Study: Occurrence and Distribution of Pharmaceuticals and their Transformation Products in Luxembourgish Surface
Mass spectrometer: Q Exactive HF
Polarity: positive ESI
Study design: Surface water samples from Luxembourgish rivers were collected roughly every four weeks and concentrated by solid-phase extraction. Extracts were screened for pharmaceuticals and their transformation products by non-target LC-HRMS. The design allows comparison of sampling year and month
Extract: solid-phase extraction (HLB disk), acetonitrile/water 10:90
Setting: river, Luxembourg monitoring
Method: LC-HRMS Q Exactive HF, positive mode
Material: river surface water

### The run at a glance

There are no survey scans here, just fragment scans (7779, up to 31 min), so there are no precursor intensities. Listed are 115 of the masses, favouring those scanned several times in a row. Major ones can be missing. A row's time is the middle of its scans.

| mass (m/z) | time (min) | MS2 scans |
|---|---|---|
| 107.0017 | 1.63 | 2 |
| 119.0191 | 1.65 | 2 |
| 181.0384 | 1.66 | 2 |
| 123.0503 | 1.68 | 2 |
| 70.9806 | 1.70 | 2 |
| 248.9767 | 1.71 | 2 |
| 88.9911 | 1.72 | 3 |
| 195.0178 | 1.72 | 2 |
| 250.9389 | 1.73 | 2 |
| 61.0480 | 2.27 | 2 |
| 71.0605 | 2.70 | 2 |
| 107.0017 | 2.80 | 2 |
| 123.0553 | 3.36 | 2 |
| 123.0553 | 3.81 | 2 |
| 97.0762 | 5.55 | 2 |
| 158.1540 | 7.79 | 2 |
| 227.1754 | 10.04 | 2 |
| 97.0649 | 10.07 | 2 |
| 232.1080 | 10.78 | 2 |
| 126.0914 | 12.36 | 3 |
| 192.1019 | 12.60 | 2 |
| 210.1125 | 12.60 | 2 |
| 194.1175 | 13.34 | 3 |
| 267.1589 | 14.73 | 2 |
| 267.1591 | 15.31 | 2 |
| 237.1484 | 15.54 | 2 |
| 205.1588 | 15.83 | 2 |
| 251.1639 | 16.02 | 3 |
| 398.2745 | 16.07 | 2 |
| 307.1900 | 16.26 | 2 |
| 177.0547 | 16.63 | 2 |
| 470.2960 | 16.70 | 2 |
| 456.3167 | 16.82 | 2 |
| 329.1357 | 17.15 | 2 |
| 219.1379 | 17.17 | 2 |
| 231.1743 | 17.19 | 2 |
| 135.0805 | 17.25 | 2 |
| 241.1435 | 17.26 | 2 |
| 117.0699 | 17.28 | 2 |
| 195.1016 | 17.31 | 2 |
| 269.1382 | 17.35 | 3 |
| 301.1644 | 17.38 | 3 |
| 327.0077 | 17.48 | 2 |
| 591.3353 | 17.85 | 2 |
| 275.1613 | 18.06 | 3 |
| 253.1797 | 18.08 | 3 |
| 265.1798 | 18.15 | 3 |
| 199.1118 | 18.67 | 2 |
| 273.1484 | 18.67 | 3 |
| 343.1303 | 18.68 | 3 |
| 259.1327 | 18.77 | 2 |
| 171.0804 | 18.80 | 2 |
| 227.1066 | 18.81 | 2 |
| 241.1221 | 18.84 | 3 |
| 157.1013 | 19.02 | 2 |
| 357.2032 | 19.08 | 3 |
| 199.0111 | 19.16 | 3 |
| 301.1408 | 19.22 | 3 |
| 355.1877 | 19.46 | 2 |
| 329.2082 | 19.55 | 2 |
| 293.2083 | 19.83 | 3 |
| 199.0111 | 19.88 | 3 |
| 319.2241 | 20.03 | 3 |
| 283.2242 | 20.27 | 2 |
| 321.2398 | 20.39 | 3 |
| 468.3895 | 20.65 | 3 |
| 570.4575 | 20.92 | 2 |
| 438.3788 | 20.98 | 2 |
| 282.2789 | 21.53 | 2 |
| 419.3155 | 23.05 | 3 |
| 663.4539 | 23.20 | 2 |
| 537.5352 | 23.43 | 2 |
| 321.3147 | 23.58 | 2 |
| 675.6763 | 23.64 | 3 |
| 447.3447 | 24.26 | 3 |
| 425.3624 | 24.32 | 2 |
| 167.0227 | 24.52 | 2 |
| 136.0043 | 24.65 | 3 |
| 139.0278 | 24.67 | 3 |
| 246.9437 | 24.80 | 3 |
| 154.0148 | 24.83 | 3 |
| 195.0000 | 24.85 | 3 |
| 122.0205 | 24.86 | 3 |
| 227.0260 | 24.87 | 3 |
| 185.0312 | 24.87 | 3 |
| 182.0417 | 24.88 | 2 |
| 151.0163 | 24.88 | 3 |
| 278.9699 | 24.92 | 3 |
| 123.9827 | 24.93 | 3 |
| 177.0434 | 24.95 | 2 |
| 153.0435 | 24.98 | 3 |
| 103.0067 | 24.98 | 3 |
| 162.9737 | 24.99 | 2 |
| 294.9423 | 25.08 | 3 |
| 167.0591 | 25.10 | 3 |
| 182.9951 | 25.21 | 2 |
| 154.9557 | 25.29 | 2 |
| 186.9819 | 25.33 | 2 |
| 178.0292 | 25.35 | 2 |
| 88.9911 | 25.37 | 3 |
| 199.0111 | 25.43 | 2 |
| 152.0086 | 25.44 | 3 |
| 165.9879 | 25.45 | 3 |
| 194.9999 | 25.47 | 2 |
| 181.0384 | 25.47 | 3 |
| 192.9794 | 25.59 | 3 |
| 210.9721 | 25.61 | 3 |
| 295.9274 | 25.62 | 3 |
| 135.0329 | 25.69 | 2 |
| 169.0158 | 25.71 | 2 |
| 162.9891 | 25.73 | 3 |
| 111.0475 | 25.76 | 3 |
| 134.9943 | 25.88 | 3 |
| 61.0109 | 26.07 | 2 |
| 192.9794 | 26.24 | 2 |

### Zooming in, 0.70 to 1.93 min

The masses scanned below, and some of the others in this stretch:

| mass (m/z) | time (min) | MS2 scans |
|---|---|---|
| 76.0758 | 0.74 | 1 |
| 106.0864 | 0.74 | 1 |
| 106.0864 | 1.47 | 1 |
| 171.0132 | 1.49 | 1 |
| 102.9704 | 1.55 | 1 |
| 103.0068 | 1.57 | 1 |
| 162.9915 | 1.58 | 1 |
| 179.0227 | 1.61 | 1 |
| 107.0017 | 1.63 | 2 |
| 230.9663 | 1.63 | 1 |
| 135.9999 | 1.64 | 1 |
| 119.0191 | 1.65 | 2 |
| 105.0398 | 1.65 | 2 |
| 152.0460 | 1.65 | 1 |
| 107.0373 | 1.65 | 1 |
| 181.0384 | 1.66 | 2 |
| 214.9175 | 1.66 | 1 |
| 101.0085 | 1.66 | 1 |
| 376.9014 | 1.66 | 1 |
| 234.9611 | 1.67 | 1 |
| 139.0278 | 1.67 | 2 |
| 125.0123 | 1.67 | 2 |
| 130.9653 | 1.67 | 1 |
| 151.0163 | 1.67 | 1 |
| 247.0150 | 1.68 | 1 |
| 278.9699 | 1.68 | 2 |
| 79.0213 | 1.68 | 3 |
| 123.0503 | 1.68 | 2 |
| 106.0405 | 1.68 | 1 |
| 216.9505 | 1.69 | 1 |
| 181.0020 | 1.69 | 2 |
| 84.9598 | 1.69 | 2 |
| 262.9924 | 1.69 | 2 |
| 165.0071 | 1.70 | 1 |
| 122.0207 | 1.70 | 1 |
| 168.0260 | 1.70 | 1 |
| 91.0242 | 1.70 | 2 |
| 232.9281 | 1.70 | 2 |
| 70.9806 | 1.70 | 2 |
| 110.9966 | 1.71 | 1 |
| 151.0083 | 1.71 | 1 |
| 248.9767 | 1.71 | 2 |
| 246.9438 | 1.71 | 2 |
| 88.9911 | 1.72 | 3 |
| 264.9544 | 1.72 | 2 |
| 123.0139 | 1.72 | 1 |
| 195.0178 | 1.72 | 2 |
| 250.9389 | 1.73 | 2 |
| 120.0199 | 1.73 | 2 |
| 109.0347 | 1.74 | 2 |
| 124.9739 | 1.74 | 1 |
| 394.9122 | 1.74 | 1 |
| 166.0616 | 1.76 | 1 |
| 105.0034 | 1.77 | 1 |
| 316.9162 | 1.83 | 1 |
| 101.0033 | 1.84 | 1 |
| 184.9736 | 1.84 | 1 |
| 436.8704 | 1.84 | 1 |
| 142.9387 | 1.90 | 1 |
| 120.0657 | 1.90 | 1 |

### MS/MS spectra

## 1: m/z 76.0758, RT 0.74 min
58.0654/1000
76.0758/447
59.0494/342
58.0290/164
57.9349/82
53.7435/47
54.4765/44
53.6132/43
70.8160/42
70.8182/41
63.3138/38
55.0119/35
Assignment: C3H10NO+; most likely C3H9NO as [M+H]+. No structure assigned. Class: Organonitrogen compounds.
Chance of each structure for C3H9NO [M+H]+: Alaninol, CC(N)CO (34%) | 3-Amino-1-propanol, NCCCO (6%) | 1-Amino-2-propanol, CC(O)CN (4%) | not listed (56%)
Peaks: 76.0758: C3H10NO+ (precursor) | 59.0494: C3H7O+ | 58.0654: C3H8N+

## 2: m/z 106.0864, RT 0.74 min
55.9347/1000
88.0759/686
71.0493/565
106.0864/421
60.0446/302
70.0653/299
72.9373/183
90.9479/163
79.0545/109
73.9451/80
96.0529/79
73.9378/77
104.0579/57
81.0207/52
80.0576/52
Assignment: C4H12NO2+; most likely C4H11NO2 as [M+H]+. No structure assigned.
Chance of each structure for C4H11NO2 [M+H]+: 2-aminobutane-1,4-diol, NC(CO)CCO (10%) | 2-Amino-2-methyl-1,3-propanediol, CC(N)(CO)CO (10%) | 3-aminobutane-1,2-diol, CC(N)C(O)CO (5%) | Threoninol, CC(O)C(N)CO (4%) | 2-aminobutane-1,1-diol, CCC(N)C(O)O (4%) | not listed (67%)
Peaks: 106.0864: C4H12NO2+ (precursor) | 88.0759: C4H10NO+ | 71.0493: C4H7O+ | 70.0653: C4H8N+ | 60.0446: C2H6NO+

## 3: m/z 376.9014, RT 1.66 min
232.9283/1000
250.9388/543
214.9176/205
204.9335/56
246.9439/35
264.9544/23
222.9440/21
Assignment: Reads as inorganic or metal-containing ion.

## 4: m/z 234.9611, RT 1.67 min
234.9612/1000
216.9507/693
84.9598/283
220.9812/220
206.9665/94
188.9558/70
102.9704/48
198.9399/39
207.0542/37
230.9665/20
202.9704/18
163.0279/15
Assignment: Reads as inorganic or metal-containing ion.

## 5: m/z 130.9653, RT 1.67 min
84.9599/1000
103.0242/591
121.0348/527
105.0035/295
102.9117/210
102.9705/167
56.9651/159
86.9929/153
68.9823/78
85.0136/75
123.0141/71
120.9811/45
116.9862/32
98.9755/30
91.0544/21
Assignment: Reads as magnesium adduct ion (MgC2H3O3S+).

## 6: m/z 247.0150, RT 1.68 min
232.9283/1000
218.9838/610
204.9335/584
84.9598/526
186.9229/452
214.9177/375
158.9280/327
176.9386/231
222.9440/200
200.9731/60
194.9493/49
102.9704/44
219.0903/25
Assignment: Reads as inorganic or metal-containing ion.

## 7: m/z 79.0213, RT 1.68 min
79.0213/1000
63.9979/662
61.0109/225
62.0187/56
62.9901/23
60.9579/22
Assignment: Best structure, with high confidence: Dimethyl sulfoxide, C[S+](C)[O-] (C2H6OS, [M+H]+).
Chance of each structure for C2H6OS [M+H]+: Dimethyl sulfoxide, C[S+](C)[O-] (90%) | not listed (10%)
Peaks: 79.0213: C2H7OS+ (precursor) | 61.0109: C2H5S+

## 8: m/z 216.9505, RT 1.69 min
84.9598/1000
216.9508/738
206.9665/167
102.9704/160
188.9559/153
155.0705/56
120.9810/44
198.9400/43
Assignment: Reads as inorganic or metal-containing ion.

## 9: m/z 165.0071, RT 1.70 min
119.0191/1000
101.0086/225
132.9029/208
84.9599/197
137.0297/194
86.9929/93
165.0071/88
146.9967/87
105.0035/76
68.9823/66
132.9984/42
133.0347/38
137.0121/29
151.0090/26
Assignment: Reads as magnesium adduct ion (MgC3H9O4S+).

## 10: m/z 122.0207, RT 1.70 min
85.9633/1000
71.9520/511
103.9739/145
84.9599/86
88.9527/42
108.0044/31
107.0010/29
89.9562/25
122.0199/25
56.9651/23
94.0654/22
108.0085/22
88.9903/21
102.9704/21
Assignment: Reads as inorganic or metal-containing ion.

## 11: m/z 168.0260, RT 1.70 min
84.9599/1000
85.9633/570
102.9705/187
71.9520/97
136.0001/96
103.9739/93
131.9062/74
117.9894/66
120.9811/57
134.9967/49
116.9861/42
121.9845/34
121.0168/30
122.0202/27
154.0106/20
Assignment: Reads as inorganic or metal-containing ion.

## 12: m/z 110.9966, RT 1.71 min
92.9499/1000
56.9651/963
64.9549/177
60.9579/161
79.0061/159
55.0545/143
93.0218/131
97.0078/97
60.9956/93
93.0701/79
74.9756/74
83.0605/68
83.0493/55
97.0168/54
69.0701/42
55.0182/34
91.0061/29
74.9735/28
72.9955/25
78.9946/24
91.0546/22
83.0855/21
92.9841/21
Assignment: Reads as calcium adduct ion (CaCH6NONa+).

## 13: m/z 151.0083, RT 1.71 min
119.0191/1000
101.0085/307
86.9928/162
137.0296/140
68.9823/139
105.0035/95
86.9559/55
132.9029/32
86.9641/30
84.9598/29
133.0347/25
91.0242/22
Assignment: Reads as magnesium adduct ion (MgC2H7O6+).

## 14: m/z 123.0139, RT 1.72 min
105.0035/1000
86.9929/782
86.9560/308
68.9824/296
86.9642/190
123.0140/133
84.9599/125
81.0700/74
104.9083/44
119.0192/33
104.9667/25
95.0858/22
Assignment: Reads as magnesium adduct ion (MgCH7O5+).

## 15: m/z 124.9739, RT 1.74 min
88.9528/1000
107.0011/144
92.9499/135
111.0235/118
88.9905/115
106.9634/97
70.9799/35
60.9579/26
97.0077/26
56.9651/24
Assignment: Reads as inorganic or metal-containing ion.

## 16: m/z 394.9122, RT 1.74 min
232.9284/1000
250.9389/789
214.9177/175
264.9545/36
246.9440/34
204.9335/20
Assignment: Reads as inorganic or metal-containing ion.

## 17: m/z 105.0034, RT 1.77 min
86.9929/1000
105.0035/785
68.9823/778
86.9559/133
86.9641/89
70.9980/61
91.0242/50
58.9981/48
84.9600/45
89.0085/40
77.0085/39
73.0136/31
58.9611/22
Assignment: Reads as magnesium adduct ion (MgCH5O4+).

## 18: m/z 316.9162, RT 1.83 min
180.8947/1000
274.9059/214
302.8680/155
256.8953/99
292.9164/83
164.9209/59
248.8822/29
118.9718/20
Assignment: Reads as inorganic or metal-containing ion.

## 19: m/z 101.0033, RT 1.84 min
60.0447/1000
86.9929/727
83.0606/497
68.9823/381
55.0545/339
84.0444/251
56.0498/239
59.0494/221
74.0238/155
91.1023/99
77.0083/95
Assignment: Composition C2H6NaOS+; not identified further. Another ion of the same compound would help confirm this.

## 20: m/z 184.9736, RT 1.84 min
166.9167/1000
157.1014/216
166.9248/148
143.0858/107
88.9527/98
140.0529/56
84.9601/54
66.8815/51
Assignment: Reads as inorganic or metal-containing ion.

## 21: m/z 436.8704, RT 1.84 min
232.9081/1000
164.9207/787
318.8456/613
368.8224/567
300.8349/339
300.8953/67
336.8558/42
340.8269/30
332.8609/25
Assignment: Reads as inorganic or metal-containing ion.

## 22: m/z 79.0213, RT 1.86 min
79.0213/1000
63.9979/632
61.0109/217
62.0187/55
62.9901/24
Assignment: Best structure, with high confidence: Dimethyl sulfoxide, C[S+](C)[O-] (C2H6OS, [M+H]+).
Chance of each structure for C2H6OS [M+H]+: Dimethyl sulfoxide, C[S+](C)[O-] (90%) | not listed (10%)
Peaks: 79.0213: C2H7OS+ (precursor) | 61.0109: C2H5S+

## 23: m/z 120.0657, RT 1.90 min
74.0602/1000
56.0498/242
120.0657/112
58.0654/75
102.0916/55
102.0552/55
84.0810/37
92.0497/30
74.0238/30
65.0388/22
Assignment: C4H10NO3+; most likely C4H9NO3 as [M+H]+. No structure assigned. Class: Carboxylic acids and derivatives.
Chance of each structure for C4H9NO3 [M+H]+: threonine, CC(O)C(N)C(=O)O (16%) | not listed (84%)
Peaks: 120.0657: C4H10NO3+ (precursor) | 102.0552: C4H8NO2+ | 74.0602: C3H8NO+ | 58.0654: C3H8N+ | 56.0498: C3H6N+

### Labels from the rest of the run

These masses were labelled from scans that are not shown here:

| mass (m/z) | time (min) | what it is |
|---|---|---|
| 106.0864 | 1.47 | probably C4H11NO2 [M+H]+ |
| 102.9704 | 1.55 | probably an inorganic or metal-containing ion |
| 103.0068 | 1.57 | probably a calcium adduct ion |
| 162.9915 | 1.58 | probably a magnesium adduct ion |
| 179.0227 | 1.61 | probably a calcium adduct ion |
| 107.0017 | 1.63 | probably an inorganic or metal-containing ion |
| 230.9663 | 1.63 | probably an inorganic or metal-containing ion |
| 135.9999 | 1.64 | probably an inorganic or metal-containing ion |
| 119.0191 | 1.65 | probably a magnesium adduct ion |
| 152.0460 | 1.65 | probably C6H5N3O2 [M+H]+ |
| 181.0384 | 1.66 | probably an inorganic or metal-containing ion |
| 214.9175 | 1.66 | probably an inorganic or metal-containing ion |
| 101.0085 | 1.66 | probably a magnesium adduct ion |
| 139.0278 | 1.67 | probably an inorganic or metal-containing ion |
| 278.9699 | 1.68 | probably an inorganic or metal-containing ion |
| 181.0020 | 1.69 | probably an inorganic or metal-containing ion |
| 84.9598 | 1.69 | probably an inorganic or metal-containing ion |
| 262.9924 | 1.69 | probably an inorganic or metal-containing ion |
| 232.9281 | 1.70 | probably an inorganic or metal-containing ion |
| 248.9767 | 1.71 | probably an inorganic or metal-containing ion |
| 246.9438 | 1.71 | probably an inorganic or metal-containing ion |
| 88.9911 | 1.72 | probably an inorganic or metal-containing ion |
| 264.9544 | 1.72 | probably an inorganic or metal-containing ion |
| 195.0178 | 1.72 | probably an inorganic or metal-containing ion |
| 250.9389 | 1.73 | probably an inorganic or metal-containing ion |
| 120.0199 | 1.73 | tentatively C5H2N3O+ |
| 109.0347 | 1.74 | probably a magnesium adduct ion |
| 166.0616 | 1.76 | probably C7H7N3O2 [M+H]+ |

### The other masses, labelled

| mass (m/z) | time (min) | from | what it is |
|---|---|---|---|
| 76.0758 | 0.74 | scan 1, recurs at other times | probably C3H9NO [M+H]+ (perhaps background, or a peak's tail) |
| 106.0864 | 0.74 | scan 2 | probably C4H11NO2 [M+H]+ |
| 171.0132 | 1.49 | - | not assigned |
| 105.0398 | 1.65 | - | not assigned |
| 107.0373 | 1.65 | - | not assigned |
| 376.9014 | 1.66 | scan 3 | probably an inorganic or metal-containing ion |
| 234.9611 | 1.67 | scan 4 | probably an inorganic or metal-containing ion |
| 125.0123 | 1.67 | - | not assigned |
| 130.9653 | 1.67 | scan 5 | probably a magnesium adduct ion |
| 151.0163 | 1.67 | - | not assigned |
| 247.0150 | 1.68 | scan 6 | probably an inorganic or metal-containing ion |
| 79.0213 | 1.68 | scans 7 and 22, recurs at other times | Dimethyl sulfoxide, C2H6OS [M+H]+, usually a lab contaminant (perhaps background, or a peak's tail) |
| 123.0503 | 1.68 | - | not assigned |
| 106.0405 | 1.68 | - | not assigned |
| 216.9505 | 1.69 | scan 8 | probably an inorganic or metal-containing ion |
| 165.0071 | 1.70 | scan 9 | probably a magnesium adduct ion |
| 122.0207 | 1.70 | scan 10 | probably an inorganic or metal-containing ion |
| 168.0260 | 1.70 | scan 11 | probably an inorganic or metal-containing ion |
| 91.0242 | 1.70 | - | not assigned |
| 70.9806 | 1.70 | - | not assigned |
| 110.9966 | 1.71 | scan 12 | probably a calcium adduct ion |
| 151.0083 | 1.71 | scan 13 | probably a magnesium adduct ion |
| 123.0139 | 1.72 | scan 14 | probably a magnesium adduct ion |
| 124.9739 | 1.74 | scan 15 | probably an inorganic or metal-containing ion |
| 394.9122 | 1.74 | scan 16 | probably an inorganic or metal-containing ion |
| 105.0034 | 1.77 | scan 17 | probably a magnesium adduct ion |
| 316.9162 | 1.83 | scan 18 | probably an inorganic or metal-containing ion |
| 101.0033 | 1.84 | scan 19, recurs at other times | probably C2H6NaOS+ (perhaps background, or a peak's tail) |
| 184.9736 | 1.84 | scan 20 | probably an inorganic or metal-containing ion |
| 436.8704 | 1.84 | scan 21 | probably an inorganic or metal-containing ion |
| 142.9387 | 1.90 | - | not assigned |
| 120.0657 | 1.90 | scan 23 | probably C4H9NO3 [M+H]+ |